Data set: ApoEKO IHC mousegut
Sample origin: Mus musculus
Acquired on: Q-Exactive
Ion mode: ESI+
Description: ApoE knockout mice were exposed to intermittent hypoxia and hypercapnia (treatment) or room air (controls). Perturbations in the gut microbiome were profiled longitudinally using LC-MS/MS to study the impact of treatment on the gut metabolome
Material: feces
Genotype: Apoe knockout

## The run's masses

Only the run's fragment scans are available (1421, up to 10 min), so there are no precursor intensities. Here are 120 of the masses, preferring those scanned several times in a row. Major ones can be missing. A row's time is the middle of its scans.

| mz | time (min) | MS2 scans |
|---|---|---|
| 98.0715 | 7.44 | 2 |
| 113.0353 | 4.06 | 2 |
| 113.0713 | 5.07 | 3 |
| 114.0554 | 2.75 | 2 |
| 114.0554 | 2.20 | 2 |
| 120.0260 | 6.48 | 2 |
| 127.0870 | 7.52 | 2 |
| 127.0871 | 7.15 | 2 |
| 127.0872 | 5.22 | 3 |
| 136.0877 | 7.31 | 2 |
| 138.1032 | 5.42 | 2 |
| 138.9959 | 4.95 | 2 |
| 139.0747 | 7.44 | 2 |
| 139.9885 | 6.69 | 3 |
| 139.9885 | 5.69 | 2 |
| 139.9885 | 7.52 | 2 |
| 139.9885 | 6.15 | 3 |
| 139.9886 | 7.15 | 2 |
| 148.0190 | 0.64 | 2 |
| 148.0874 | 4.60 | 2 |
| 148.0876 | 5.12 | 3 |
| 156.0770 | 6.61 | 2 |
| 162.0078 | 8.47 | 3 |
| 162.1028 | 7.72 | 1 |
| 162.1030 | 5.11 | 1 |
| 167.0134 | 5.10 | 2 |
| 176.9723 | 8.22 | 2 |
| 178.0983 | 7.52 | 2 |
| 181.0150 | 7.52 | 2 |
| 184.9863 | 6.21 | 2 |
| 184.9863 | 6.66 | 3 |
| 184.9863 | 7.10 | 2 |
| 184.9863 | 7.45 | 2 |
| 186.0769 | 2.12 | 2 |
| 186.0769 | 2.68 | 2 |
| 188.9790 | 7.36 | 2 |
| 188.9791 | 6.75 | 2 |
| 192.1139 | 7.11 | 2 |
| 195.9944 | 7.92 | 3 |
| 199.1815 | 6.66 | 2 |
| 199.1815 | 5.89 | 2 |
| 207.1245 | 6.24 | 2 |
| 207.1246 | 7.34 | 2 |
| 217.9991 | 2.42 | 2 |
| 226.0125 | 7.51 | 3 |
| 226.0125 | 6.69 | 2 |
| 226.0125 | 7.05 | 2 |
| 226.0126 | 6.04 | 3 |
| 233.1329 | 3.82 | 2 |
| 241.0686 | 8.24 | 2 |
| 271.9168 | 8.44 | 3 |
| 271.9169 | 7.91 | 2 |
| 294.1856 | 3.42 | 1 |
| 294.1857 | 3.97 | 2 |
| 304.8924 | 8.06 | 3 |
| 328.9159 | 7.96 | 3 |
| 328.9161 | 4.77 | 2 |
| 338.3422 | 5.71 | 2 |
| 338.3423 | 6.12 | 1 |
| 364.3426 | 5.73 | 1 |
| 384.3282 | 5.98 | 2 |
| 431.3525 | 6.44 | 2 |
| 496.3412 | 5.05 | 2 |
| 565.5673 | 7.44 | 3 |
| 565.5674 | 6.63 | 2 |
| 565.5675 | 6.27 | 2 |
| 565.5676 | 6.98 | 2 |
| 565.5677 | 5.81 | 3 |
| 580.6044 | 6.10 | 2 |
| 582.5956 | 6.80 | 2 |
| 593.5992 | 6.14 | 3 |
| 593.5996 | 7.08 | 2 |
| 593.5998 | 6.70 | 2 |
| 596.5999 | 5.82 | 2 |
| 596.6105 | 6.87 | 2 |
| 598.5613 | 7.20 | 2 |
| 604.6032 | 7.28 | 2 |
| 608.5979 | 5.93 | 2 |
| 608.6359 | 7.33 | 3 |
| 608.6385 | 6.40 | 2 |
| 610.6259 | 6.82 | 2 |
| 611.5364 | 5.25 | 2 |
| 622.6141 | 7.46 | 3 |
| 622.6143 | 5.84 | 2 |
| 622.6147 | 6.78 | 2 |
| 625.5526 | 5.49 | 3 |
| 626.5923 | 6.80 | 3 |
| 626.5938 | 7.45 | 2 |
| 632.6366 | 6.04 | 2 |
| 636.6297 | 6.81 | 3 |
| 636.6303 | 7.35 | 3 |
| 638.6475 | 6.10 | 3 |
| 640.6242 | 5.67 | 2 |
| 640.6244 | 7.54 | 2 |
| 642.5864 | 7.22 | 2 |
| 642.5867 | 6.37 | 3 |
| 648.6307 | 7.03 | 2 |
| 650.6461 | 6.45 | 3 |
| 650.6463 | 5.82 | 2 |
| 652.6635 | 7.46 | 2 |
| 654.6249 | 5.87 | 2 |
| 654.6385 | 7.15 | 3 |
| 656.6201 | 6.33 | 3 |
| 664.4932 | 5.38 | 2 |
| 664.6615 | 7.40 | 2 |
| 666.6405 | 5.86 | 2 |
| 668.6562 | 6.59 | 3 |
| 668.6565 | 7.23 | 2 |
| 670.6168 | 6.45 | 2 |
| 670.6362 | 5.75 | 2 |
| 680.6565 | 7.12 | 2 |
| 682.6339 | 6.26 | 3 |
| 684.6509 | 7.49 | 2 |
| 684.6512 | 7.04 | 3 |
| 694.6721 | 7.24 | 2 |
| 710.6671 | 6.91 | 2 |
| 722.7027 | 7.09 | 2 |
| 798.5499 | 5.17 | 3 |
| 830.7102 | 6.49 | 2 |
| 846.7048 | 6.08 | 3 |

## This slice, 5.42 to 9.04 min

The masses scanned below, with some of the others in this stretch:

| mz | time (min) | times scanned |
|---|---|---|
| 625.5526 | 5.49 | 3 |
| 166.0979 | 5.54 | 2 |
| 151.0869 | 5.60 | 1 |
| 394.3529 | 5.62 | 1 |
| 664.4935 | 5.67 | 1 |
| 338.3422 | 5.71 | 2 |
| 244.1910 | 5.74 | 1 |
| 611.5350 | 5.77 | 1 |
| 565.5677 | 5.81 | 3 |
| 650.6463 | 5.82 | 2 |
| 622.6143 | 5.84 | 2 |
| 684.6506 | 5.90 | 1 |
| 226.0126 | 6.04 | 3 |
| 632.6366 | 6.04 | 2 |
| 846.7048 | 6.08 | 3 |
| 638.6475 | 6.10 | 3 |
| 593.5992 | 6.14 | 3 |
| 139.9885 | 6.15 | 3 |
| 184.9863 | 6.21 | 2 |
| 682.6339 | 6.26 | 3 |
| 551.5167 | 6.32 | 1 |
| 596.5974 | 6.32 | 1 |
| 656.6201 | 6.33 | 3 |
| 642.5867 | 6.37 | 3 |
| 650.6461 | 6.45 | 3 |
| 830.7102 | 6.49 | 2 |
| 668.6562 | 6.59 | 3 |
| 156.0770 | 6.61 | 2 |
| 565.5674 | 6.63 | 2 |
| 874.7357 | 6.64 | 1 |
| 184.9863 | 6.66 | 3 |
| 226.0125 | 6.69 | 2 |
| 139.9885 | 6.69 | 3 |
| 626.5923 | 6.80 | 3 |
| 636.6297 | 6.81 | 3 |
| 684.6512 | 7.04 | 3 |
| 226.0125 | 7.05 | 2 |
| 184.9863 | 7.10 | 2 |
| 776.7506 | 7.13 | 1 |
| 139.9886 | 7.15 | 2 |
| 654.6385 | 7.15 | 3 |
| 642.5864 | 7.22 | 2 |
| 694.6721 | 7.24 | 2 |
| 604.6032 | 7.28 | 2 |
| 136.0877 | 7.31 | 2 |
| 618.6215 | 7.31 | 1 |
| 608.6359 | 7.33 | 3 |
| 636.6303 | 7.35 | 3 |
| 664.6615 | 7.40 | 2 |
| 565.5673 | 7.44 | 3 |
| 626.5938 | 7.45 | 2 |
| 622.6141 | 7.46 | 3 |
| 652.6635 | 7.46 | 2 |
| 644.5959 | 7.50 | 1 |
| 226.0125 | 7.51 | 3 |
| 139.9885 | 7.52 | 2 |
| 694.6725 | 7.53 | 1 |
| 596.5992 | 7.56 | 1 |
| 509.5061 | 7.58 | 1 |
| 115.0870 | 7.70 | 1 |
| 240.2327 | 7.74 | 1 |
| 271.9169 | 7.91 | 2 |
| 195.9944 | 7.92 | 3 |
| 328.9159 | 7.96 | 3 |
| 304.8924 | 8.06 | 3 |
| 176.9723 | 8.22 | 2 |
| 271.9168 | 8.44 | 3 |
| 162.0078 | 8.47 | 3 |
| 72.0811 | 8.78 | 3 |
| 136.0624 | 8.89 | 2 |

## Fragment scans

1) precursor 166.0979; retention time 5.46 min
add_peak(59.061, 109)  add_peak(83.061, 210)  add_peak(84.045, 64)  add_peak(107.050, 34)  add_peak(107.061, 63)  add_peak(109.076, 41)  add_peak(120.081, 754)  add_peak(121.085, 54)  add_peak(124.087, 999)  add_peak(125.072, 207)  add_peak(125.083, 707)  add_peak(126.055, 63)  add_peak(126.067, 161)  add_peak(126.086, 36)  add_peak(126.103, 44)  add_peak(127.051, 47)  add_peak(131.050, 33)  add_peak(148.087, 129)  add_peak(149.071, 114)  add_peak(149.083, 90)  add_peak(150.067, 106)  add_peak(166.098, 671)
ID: The ion is C8H12N3O+. (p = 0.96).
Annotated peaks: 166.098: C8H12N3O+ precursor; 150.067: C7H8N3O+ loss of CH4; 149.071: C8H9N2O+ loss of NH3; 148.087: C8H10N3+ loss of H2O; 126.067: C5H8N3O+ loss of C3H4; 125.072: C6H9N2O+ loss of C2H3N; 124.087: C6H10N3+ loss of C2H2O; 109.076: C6H9N2+ loss of C2H3NO; 107.061: C6H7N2+ loss of C2H5NO; 84.045: C4H6NO+ loss of C4H6N2; 83.061: C4H7N2+ loss of C4H5NO; 59.061: C2H7N2+

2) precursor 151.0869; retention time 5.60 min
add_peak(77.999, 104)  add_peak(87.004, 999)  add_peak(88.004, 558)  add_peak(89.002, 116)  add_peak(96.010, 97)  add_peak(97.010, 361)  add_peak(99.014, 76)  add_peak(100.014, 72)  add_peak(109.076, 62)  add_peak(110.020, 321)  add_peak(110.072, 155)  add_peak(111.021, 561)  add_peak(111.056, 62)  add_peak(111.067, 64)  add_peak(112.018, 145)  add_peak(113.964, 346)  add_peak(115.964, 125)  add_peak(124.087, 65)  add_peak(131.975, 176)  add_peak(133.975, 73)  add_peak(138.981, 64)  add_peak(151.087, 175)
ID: Tentative composition C8H11N2O+. Some main peaks are unassigned, so the spectrum may be mixed.

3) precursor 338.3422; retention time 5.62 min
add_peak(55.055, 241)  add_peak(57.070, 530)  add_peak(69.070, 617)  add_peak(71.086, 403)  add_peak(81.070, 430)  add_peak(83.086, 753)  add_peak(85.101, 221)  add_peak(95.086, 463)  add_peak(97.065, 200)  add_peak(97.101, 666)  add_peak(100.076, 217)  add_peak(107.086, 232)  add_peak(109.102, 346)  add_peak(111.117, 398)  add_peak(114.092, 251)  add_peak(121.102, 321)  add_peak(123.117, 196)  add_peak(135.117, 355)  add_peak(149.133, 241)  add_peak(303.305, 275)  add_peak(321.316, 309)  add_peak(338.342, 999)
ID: Lipid FA 22:1 amide (C22H43NO, [M+H]+), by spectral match.
Annotated peaks: 338.342: C22H44NO+ precursor; 321.316: C22H41O+ loss of NH3; 303.305: C22H39+ loss of H2O + NH3; 149.133: C11H17+; 135.117: C10H15+; 123.117: C9H15+; 121.102: C9H13+; 114.092: C6H12NO+; 111.117: C8H15+; 109.102: C8H13+; 107.086: C8H11+; 100.076: C5H10NO+; 97.101: C7H13+; 97.065: C6H9O+; 95.086: C7H11+; 85.101: C6H13+; 83.086: C6H11+; 81.070: C6H9+; 71.086: C5H11+; 69.070: C5H9+; 57.070: C4H9+; 55.055: C4H7+

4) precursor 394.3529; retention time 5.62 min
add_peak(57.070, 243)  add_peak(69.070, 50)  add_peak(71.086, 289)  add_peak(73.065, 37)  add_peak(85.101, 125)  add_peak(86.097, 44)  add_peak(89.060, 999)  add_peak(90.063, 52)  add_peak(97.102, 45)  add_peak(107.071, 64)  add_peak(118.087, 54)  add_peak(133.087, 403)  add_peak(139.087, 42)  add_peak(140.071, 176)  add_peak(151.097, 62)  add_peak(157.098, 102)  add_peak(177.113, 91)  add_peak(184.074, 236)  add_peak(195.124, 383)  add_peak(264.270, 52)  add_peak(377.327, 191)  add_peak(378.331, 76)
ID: Likely formula C21H44O5 ([M+NH4]+, ion C21H48NO5+). (p = 0.97).
Annotated peaks: 377.327: C21H45O5+ loss of NH3; 264.270: C18H34N+; 195.124: C8H19O5+; 151.097: C6H15O4+; 107.071: C4H11O3+; 97.102: C7H13+; 85.101: C6H13+; 71.086: C5H11+; 69.070: C5H9+; 57.070: C4H9+

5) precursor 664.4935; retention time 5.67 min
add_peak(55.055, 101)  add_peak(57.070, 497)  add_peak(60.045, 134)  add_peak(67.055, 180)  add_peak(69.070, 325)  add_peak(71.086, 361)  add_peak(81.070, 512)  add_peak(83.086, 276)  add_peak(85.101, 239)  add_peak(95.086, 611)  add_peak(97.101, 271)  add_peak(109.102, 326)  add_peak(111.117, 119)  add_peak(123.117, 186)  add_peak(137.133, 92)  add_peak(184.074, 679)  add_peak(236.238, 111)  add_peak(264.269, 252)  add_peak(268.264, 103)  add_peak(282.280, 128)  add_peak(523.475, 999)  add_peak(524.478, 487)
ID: The ion is C35H71NO8P+. (p = 0.99).
Annotated peaks: 523.475: C33H63O4+; 282.280: C18H36NO+; 268.264: C17H34NO+; 264.269: C18H34N+; 236.238: C16H30N+; 184.074: C5H15NO4P+; 137.133: C10H17+; 123.117: C9H15+; 111.117: C8H15+; 109.102: C8H13+; 97.101: C7H13+; 95.086: C7H11+; 85.101: C6H13+; 83.086: C6H11+; 81.070: C6H9+; 71.086: C5H11+; 69.070: C5H9+; 67.055: C5H7+; 60.045: C2H6NO+; 57.070: C4H9+; 55.055: C4H7+

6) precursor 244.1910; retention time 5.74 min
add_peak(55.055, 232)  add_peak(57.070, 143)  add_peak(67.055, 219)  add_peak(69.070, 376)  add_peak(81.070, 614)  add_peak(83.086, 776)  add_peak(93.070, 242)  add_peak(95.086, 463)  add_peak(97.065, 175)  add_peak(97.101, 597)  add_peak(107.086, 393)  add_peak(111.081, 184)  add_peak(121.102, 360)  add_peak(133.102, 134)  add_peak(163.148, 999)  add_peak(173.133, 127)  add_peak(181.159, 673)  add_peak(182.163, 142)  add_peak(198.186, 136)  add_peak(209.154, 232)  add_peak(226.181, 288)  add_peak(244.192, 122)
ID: Level 3: related to the [M+H]+ ion of Brassylic acid, O=C(O)CCCCCCCCCCCC(=O)O, with +HN -O (-0.9840 Da). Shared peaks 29, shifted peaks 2. That gives C13H25NO3 ([M+H]+). Likely change: O replaced by NH (such as acid to amide). The scaffold is a hypothesis.
Annotated peaks: 244.192: C13H26NO3+ precursor; 226.181: C13H24NO2+ loss of H2O; 209.154: C13H21O2+ loss of H2O + NH3; 198.186: C12H24NO+ loss of CH2O2; 181.159: C12H21O+ loss of CH5NO2; 173.133: C13H17+; 163.148: C12H19+; 121.102: C9H13+; 111.081: C7H11O+; 107.086: C8H11+; 97.101: C7H13+; 97.065: C6H9O+; 95.086: C7H11+; 93.070: C7H9+; 83.086: C6H11+; 81.070: C6H9+; 69.070: C5H9+; 67.055: C5H7+; 57.070: C4H9+; 55.055: C4H7+

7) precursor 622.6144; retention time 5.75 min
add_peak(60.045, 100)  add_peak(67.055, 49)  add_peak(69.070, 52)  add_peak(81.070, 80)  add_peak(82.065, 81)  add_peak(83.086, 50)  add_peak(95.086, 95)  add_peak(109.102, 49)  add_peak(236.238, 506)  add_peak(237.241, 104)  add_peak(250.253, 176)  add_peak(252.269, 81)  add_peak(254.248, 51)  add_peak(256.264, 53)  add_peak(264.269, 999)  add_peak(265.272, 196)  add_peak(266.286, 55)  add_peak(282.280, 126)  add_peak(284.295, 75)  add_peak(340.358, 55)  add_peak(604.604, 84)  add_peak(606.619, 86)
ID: ceramide; Cer 40:1;O2; C40H79NO3; [M+H]+.
Annotated peaks: 604.604: C40H78NO2+ loss of H2O; 340.358: C22H46NO+; 284.295: C18H38NO+; 282.280: C18H36NO+; 266.286: C18H36N+; 264.269: C18H34N+; 256.264: C16H34NO+; 254.248: C16H32NO+; 252.269: C17H34N+; 250.253: C17H32N+; 236.238: C16H30N+; 109.102: C8H13+; 95.086: C7H11+; 83.086: C6H11+; 82.065: C5H8N+; 81.070: C6H9+; 69.070: C5H9+; 67.055: C5H7+; 60.045: C2H6NO+

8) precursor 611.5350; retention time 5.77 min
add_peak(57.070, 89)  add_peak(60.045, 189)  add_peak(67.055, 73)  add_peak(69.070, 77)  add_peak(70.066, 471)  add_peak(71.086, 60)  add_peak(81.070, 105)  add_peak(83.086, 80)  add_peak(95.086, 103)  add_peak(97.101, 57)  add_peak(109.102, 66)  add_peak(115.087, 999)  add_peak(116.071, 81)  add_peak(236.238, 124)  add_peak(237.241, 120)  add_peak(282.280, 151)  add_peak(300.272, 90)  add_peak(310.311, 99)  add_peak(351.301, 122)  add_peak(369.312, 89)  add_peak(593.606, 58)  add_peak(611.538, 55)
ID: [M+H]+ of C36H70N2O5; a weak lead is 5-amino-2-(9-tridecanoyloxyoctadecanoylamino)pentanoic acid, CCCCCCCCCCCCC(=O)OC(CCCCCCCCC)CCCCCCCC(=O)NC(CCCN)C(=O)O or something close to it. (p = 0.51).
Annotated peaks: 611.538: C36H71N2O5+ precursor; 369.312: C21H41N2O3+; 351.301: C21H39N2O2+; 310.311: C20H40NO+; 282.280: C18H36NO+; 236.238: C16H30N+; 116.071: C5H10NO2+; 115.087: C5H11N2O+; 109.102: C8H13+; 97.101: C7H13+; 95.086: C7H11+; 83.086: C6H11+; 81.070: C6H9+; 71.086: C5H11+; 70.066: C4H8N+; 69.070: C5H9+; 67.055: C5H7+; 60.045: C2H6NO+; 57.070: C4H9+

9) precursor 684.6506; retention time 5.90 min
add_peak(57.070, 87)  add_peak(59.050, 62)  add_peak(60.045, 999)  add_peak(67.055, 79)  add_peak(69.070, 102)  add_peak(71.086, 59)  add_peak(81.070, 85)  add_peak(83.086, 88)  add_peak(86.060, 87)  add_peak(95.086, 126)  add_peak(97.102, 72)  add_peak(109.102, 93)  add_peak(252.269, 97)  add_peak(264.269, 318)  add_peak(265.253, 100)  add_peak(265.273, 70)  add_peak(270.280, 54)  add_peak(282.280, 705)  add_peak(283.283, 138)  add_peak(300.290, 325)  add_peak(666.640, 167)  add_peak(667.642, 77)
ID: Likely formula C42H85NO5 ([M+H]+, ion C42H86NO5+). (p = 0.99).
Annotated peaks: 666.640: C42H84NO4+ loss of H2O; 300.290: C18H38NO2+; 282.280: C18H36NO+; 270.280: C17H36NO+; 265.253: C18H33O+; 264.269: C18H34N+; 252.269: C17H34N+; 109.102: C8H13+; 97.102: C7H13+; 95.086: C7H11+; 86.060: C4H8NO+; 83.086: C6H11+; 81.070: C6H9+; 71.086: C5H11+; 69.070: C5H9+; 67.055: C5H7+; 60.045: C2H6NO+; 59.050: C3H7O+; 57.070: C4H9+

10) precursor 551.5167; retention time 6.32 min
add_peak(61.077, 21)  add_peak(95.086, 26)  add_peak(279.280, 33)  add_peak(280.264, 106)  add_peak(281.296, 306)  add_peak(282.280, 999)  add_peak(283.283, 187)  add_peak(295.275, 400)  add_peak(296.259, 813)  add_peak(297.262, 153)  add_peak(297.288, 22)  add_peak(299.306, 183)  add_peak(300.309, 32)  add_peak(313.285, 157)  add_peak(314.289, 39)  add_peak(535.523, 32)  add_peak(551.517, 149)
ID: Tentative composition C34H67N2O3+. (p = 0.84).
Annotated peaks: 551.517: C34H67N2O3+ precursor; 313.285: C18H37N2O2+; 299.306: C18H39N2O+; 296.259: C18H34NO2+; 295.275: C18H35N2O+; 282.280: C18H36NO+; 281.296: C18H37N2+; 280.264: C18H34NO+

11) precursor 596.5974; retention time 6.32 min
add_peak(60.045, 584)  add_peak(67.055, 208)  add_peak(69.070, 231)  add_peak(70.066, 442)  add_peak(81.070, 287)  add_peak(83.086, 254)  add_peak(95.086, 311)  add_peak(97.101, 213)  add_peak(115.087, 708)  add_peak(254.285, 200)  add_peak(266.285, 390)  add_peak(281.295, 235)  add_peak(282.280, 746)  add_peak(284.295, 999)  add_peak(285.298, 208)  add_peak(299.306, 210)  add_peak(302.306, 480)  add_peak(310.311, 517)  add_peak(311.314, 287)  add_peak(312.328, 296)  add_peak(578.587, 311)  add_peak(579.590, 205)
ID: Likely formula C38H77NO3 ([M+H]+, ion C38H78NO3+). (p = 0.93).
Annotated peaks: 578.587: C38H76NO2+ loss of H2O; 312.328: C20H42NO+; 310.311: C20H40NO+; 302.306: C18H40NO2+; 284.295: C18H38NO+; 282.280: C18H36NO+; 266.285: C18H36N+; 254.285: C17H36N+; 97.101: C7H13+; 95.086: C7H11+; 83.086: C6H11+; 81.070: C6H9+; 70.066: C4H8N+; 69.070: C5H9+; 67.055: C5H7+; 60.045: C2H6NO+

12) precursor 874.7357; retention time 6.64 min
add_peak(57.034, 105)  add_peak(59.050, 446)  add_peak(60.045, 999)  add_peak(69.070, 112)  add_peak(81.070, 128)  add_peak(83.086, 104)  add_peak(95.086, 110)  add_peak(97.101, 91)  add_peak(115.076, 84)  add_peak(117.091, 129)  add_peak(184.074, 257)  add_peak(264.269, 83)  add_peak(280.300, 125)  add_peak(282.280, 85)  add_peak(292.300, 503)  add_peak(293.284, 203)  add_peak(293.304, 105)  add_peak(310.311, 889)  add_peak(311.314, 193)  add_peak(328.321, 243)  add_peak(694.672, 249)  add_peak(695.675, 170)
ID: Lipid HexCer 44:0;O4 (C50H99NO10, [M+H]+); chains and positions are not fixed. (p = 0.94).
Annotated peaks: 695.675: C48H87O2+; 694.672: C44H88NO4+; 328.321: C20H42NO2+; 310.311: C20H40NO+; 293.284: C20H37O+; 292.300: C20H38N+; 282.280: C18H36NO+; 280.300: C19H38N+; 264.269: C18H34N+; 117.091: C6H13O2+; 115.076: C6H11O2+; 97.101: C7H13+; 95.086: C7H11+; 83.086: C6H11+; 81.070: C6H9+; 69.070: C5H9+; 60.045: C2H6NO+; 59.050: C3H7O+; 57.034: C3H5O+

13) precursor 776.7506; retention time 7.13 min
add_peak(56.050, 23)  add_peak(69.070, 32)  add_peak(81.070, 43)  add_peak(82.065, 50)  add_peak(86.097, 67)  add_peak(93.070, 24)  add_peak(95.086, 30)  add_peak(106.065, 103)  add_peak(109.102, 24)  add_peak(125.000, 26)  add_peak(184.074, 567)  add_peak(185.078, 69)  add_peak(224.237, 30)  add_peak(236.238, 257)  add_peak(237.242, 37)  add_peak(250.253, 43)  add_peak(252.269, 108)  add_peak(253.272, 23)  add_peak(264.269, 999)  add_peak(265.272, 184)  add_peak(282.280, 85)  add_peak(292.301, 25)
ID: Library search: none. No formula scored well. Low-mass fragments fit 106.065 C7H8N+, 86.097 C5H12N+.

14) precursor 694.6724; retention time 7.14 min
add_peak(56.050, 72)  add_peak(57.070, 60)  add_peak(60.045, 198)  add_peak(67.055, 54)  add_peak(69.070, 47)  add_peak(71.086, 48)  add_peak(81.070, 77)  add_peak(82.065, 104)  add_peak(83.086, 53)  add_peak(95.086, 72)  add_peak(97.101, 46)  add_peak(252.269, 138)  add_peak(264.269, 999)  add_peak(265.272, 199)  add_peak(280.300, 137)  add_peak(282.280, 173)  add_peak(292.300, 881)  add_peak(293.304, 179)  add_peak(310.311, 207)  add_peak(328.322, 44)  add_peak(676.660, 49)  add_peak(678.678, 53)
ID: Likely formula C44H87NO4 ([M+H]+, ion C44H88NO4+). (p = 0.93).
Annotated peaks: 676.660: C44H86NO3+ loss of H2O; 328.322: C20H42NO2+; 310.311: C20H40NO+; 292.300: C20H38N+; 282.280: C18H36NO+; 280.300: C19H38N+; 264.269: C18H34N+; 252.269: C17H34N+; 97.101: C7H13+; 95.086: C7H11+; 83.086: C6H11+; 82.065: C5H8N+; 81.070: C6H9+; 71.086: C5H11+; 69.070: C5H9+; 67.055: C5H7+; 60.045: C2H6NO+; 57.070: C4H9+; 56.050: C3H6N+

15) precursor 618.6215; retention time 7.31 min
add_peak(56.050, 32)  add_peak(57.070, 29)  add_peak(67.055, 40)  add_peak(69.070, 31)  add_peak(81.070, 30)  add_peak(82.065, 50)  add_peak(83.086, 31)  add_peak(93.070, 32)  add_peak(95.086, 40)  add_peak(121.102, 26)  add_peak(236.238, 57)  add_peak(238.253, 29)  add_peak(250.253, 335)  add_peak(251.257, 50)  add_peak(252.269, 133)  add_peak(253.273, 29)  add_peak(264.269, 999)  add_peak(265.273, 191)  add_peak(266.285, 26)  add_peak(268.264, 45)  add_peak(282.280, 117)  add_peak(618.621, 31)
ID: Fragments are those of a ceramide. Mass fits Cer 41:1;O2, C41H81NO3, as [M+H-H2O]+.
Annotated peaks: 618.621: C41H80NO2+ precursor; 282.280: C18H36NO+; 268.264: C17H34NO+; 264.269: C18H34N+; 252.269: C17H34N+; 250.253: C17H32N+; 236.238: C16H30N+; 95.086: C7H11+; 82.065: C5H8N+

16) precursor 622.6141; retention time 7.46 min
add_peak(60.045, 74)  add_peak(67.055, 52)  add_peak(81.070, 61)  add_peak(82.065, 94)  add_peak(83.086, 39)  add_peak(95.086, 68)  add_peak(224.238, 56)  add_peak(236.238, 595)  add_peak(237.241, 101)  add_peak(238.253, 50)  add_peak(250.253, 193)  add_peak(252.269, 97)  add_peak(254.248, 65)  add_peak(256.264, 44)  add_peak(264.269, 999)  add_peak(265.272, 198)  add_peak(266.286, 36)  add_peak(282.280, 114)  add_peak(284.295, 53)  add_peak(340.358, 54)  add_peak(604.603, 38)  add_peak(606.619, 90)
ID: [M+H]+ of Cer 40:1;O2, C40H79NO3 (rule-based lipid annotation).
Annotated peaks: 340.358: C22H46NO+; 284.295: C18H38NO+; 282.280: C18H36NO+; 264.269: C18H34N+; 256.264: C16H34NO+; 254.248: C16H32NO+; 252.269: C17H34N+; 250.253: C17H32N+; 238.253: C16H32N+; 236.238: C16H30N+; 224.238: C15H30N+; 95.086: C7H11+; 82.065: C5H8N+; 81.070: C6H9+; 67.055: C5H7+; 60.045: C2H6NO+

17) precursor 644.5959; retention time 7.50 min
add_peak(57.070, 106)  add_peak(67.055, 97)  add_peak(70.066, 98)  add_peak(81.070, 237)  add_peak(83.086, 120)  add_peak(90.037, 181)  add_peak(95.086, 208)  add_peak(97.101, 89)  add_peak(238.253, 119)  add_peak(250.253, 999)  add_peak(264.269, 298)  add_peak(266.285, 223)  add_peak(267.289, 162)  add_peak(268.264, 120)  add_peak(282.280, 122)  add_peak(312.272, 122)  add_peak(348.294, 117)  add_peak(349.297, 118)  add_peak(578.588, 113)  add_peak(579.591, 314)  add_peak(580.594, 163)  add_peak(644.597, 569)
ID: Appears at about the same time as scan 16, and the two masses fit one molecule, C40H79NO3, as [M+H]+ there and [M+Na]+ here. Likely the lipid Cer 40:1;O2 (C40H79NO3, [M+Na]+). Another ion of the same compound would help confirm this. (p = 0.77).
Annotated peaks: 644.597: C40H79NNaO3+ precursor; 578.588: C38H76NO2+ loss of C2H3NaO; 282.280: C18H36NO+; 268.264: C17H34NO+; 266.285: C18H36N+; 264.269: C18H34N+; 250.253: C17H32N+; 238.253: C16H32N+; 97.101: C7H13+; 95.086: C7H11+; 83.086: C6H11+; 81.070: C6H9+; 70.066: C4H8N+; 67.055: C5H7+; 57.070: C4H9+

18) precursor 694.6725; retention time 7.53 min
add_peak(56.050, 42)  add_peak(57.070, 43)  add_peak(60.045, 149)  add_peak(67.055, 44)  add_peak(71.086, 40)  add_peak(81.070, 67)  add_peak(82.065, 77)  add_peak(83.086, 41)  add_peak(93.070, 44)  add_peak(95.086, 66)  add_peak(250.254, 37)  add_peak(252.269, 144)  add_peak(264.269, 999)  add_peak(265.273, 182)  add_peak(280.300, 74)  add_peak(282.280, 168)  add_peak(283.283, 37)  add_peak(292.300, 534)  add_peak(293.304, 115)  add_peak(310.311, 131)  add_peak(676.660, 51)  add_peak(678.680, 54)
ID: Likely formula C44H87NO4 ([M+H]+, ion C44H88NO4+). (p = 0.92).
Annotated peaks: 676.660: C44H86NO3+ loss of H2O; 310.311: C20H40NO+; 292.300: C20H38N+; 282.280: C18H36NO+; 280.300: C19H38N+; 264.269: C18H34N+; 252.269: C17H34N+; 95.086: C7H11+; 93.070: C7H9+; 83.086: C6H11+; 82.065: C5H8N+; 81.070: C6H9+; 67.055: C5H7+; 60.045: C2H6NO+; 57.070: C4H9+; 56.050: C3H6N+

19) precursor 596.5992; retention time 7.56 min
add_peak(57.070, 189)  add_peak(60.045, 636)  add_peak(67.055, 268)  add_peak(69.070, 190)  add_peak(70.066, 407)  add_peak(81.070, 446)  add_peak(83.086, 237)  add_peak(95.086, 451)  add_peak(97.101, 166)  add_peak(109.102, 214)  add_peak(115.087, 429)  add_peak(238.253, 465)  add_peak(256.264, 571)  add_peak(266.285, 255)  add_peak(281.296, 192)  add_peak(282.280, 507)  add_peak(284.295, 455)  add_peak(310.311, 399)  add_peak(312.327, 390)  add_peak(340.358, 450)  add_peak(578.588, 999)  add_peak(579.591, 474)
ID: Likely formula C38H77NO3 ([M+H]+, ion C38H78NO3+). (p = 0.95).
Annotated peaks: 578.588: C38H76NO2+ loss of H2O; 340.358: C22H46NO+; 312.327: C20H42NO+; 310.311: C20H40NO+; 284.295: C18H38NO+; 282.280: C18H36NO+; 266.285: C18H36N+; 256.264: C16H34NO+; 238.253: C16H32N+; 109.102: C8H13+; 97.101: C7H13+; 95.086: C7H11+; 83.086: C6H11+; 81.070: C6H9+; 70.066: C4H8N+; 69.070: C5H9+; 67.055: C5H7+; 60.045: C2H6NO+; 57.070: C4H9+

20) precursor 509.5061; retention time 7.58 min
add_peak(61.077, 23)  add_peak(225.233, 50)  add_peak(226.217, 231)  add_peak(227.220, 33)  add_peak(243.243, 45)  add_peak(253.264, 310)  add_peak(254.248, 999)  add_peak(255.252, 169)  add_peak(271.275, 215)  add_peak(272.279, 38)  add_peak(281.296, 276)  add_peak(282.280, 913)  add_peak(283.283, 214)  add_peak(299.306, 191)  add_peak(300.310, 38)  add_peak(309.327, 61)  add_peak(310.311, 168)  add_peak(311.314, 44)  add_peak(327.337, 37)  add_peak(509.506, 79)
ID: Likely formula C32H64N2O2 ([M+H]+, ion C32H65N2O2+). (p = 0.95).
Chance of each structure for C32H64N2O2 [M+H]+: N-[2-(tetradecanoylamino)ethyl]hexadecanamide, CCCCCCCCCCCCCCCC(=O)NCCNC(=O)CCCCCCCCCCCCC 0.50; none of these 0.50
Annotated peaks: 509.506: C32H65N2O2+ precursor; 310.311: C20H40NO+; 309.327: C20H41N2+; 299.306: C18H39N2O+; 282.280: C18H36NO+; 281.296: C18H37N2+; 271.275: C16H35N2O+; 254.248: C16H32NO+; 253.264: C16H33N2+; 243.243: C14H31N2O+; 226.217: C14H28NO+; 225.233: C14H29N2+

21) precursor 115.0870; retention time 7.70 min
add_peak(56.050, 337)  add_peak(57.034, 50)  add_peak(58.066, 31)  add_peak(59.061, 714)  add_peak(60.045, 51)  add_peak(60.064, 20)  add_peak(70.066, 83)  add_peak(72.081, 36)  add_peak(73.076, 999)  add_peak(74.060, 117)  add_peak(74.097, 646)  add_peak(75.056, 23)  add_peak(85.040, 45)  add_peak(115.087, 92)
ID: Likely formula C5H10N2O ([M+H]+, ion C5H11N2O+). (p = 0.96).
Annotated peaks: 115.087: C5H11N2O+ precursor; 85.040: C3H5N2O+ loss of C2H6; 74.060: C3H8NO+ loss of C2H3N; 73.076: C3H9N2+ loss of C2H2O; 70.066: C4H8N+ loss of CH3NO; 60.045: C2H6NO+ loss of C3H5N; 59.061: C2H7N2+ loss of C3H4O; 57.034: C3H5O+ loss of C2H6N2; 56.050: C3H6N+ loss of C2H5NO

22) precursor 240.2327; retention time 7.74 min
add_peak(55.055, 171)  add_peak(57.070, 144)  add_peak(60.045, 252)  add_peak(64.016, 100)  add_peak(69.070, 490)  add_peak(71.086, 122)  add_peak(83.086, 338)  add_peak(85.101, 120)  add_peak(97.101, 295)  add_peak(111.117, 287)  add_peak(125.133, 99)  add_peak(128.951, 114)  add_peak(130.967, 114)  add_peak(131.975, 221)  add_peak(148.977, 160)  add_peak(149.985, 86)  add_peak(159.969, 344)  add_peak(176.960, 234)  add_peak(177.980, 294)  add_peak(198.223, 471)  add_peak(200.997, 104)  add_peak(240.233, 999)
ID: The ion is C15H30NO+. (p = 0.97).
Annotated peaks: 240.233: C15H30NO+ precursor; 198.223: C13H28N+ loss of C2H2O; 125.133: C9H17+; 111.117: C8H15+; 97.101: C7H13+; 85.101: C6H13+; 83.086: C6H11+; 71.086: C5H11+; 69.070: C5H9+; 60.045: C2H6NO+; 57.070: C4H9+; 55.055: C4H7+

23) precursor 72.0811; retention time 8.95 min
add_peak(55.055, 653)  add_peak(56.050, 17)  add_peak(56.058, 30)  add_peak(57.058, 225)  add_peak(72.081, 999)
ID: Likely formula C4H9N ([M+H]+, ion C4H10N+). (p = 0.87).
Annotated peaks: 72.081: C4H10N+ precursor; 55.055: C4H7+ loss of NH3

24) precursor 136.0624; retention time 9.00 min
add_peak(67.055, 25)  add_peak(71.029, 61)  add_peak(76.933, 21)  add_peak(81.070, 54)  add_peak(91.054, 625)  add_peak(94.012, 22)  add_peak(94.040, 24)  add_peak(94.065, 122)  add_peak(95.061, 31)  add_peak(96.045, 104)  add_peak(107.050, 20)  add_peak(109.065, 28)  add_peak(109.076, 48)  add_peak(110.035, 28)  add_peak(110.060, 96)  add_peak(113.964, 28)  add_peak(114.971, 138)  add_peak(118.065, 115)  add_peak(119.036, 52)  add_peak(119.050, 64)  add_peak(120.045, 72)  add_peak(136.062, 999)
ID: Tentative composition C5H6N5+.

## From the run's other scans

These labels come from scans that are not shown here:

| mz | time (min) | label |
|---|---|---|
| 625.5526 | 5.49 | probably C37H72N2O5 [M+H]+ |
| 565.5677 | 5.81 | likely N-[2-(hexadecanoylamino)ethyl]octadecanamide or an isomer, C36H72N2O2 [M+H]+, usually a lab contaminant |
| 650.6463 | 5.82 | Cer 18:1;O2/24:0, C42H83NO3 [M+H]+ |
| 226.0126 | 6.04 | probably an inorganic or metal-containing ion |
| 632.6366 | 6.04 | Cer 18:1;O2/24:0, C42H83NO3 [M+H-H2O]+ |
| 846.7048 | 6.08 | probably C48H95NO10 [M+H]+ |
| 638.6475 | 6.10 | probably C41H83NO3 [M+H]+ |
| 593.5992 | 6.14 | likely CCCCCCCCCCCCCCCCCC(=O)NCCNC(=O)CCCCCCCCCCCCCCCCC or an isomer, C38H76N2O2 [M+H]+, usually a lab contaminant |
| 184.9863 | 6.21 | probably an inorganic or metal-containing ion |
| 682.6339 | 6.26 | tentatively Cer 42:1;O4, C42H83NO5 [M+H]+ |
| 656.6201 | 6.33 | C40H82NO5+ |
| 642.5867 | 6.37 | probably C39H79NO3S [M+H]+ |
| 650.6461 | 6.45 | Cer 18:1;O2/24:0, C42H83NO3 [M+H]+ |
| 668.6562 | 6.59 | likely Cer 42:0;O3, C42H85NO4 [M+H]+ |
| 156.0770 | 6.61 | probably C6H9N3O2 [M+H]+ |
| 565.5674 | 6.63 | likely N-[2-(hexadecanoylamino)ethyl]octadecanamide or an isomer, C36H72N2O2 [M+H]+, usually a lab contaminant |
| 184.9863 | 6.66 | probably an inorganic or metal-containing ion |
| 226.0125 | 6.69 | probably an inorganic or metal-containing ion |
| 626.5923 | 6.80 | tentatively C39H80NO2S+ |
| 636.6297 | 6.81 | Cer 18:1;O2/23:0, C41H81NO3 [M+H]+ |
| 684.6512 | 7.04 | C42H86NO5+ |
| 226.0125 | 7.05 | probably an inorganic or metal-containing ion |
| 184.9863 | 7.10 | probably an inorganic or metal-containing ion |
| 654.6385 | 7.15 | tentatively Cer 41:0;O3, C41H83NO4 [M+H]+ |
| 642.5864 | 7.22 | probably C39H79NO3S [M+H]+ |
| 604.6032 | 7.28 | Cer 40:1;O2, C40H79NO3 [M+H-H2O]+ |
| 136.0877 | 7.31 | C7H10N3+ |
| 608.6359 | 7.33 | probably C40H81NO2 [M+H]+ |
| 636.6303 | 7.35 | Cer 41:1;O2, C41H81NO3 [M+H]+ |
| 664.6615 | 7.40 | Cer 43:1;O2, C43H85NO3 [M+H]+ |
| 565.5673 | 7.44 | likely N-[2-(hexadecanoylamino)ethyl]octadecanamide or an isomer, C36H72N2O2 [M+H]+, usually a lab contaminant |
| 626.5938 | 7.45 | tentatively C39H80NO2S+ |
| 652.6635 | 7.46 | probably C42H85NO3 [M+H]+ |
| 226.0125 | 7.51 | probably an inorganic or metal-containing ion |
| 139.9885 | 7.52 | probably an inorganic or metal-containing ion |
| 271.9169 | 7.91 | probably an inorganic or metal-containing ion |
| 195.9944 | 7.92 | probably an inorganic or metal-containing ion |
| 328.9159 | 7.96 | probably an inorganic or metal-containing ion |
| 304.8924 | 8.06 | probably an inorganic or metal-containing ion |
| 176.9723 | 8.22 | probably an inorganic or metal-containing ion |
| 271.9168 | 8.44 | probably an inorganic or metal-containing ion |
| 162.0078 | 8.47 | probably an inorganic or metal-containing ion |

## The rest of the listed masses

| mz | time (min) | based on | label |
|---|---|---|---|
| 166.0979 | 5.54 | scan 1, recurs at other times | C8H12N3O+ (perhaps background, or a peak's tail) |
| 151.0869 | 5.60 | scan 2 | tentatively C8H11N2O+ (the spectrum may be mixed) |
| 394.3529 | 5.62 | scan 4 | probably C21H44O5 [M+NH4]+ |
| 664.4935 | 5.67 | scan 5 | C35H71NO8P+ |
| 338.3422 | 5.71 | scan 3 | putatively FA 22:1 amide, C22H43NO [M+H]+, usually a lab contaminant |
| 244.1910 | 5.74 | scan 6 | probably C13H25NO3 [M+H]+ |
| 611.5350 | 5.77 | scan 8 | tentatively 5-amino-2-(9-tridecanoyloxyoctadecanoylamino)pentanoic acid or an isomer, C36H70N2O5 [M+H]+ |
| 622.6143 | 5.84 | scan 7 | Cer 40:1;O2, C40H79NO3 [M+H]+ |
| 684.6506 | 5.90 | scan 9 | probably C42H85NO5 [M+H]+ |
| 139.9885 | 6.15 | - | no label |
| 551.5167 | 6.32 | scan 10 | tentatively C34H67N2O3+ |
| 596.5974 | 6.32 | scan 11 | probably C38H77NO3 [M+H]+ |
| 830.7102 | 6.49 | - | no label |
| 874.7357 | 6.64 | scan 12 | HexCer 44:0;O4, C50H99NO10 [M+H]+ |
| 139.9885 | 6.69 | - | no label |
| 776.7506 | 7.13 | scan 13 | no label |
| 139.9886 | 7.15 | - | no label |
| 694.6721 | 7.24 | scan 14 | probably C44H87NO4 [M+H]+ |
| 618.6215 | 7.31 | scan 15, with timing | probably [M+H-H2O]+ of the molecule that gives 636.6303 (Cer 41:1;O2) |
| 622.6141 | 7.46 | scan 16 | Cer 40:1;O2, C40H79NO3 [M+H]+ |
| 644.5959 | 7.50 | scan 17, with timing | probably [M+Na]+ of the molecule that gives 622.6141 (Cer 40:1;O2) |
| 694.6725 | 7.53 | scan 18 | probably C44H87NO4 [M+H]+ |
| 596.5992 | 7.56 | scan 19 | probably C38H77NO3 [M+H]+ |
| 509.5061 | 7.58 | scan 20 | probably C32H64N2O2 [M+H]+ |
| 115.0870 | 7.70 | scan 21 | probably C5H10N2O [M+H]+ |
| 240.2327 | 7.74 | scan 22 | C15H30NO+ |
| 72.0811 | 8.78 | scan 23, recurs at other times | probably C4H9N [M+H]+ (perhaps background, or a peak's tail) |
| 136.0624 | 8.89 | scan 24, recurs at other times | tentatively C5H6N5+ (perhaps background, or a peak's tail) |

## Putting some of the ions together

- At 7.35 min, 2 masses probably come from one molecule, Cer 41:1;O2 (C41H81NO3): 636.6303 [M+H]+ and 618.6215 [M+H-H2O]+.
- At 7.46 min, 2 masses probably come from one molecule, Cer 40:1;O2 (C40H79NO3): 622.6141 [M+H]+ and 644.5959 [M+Na]+.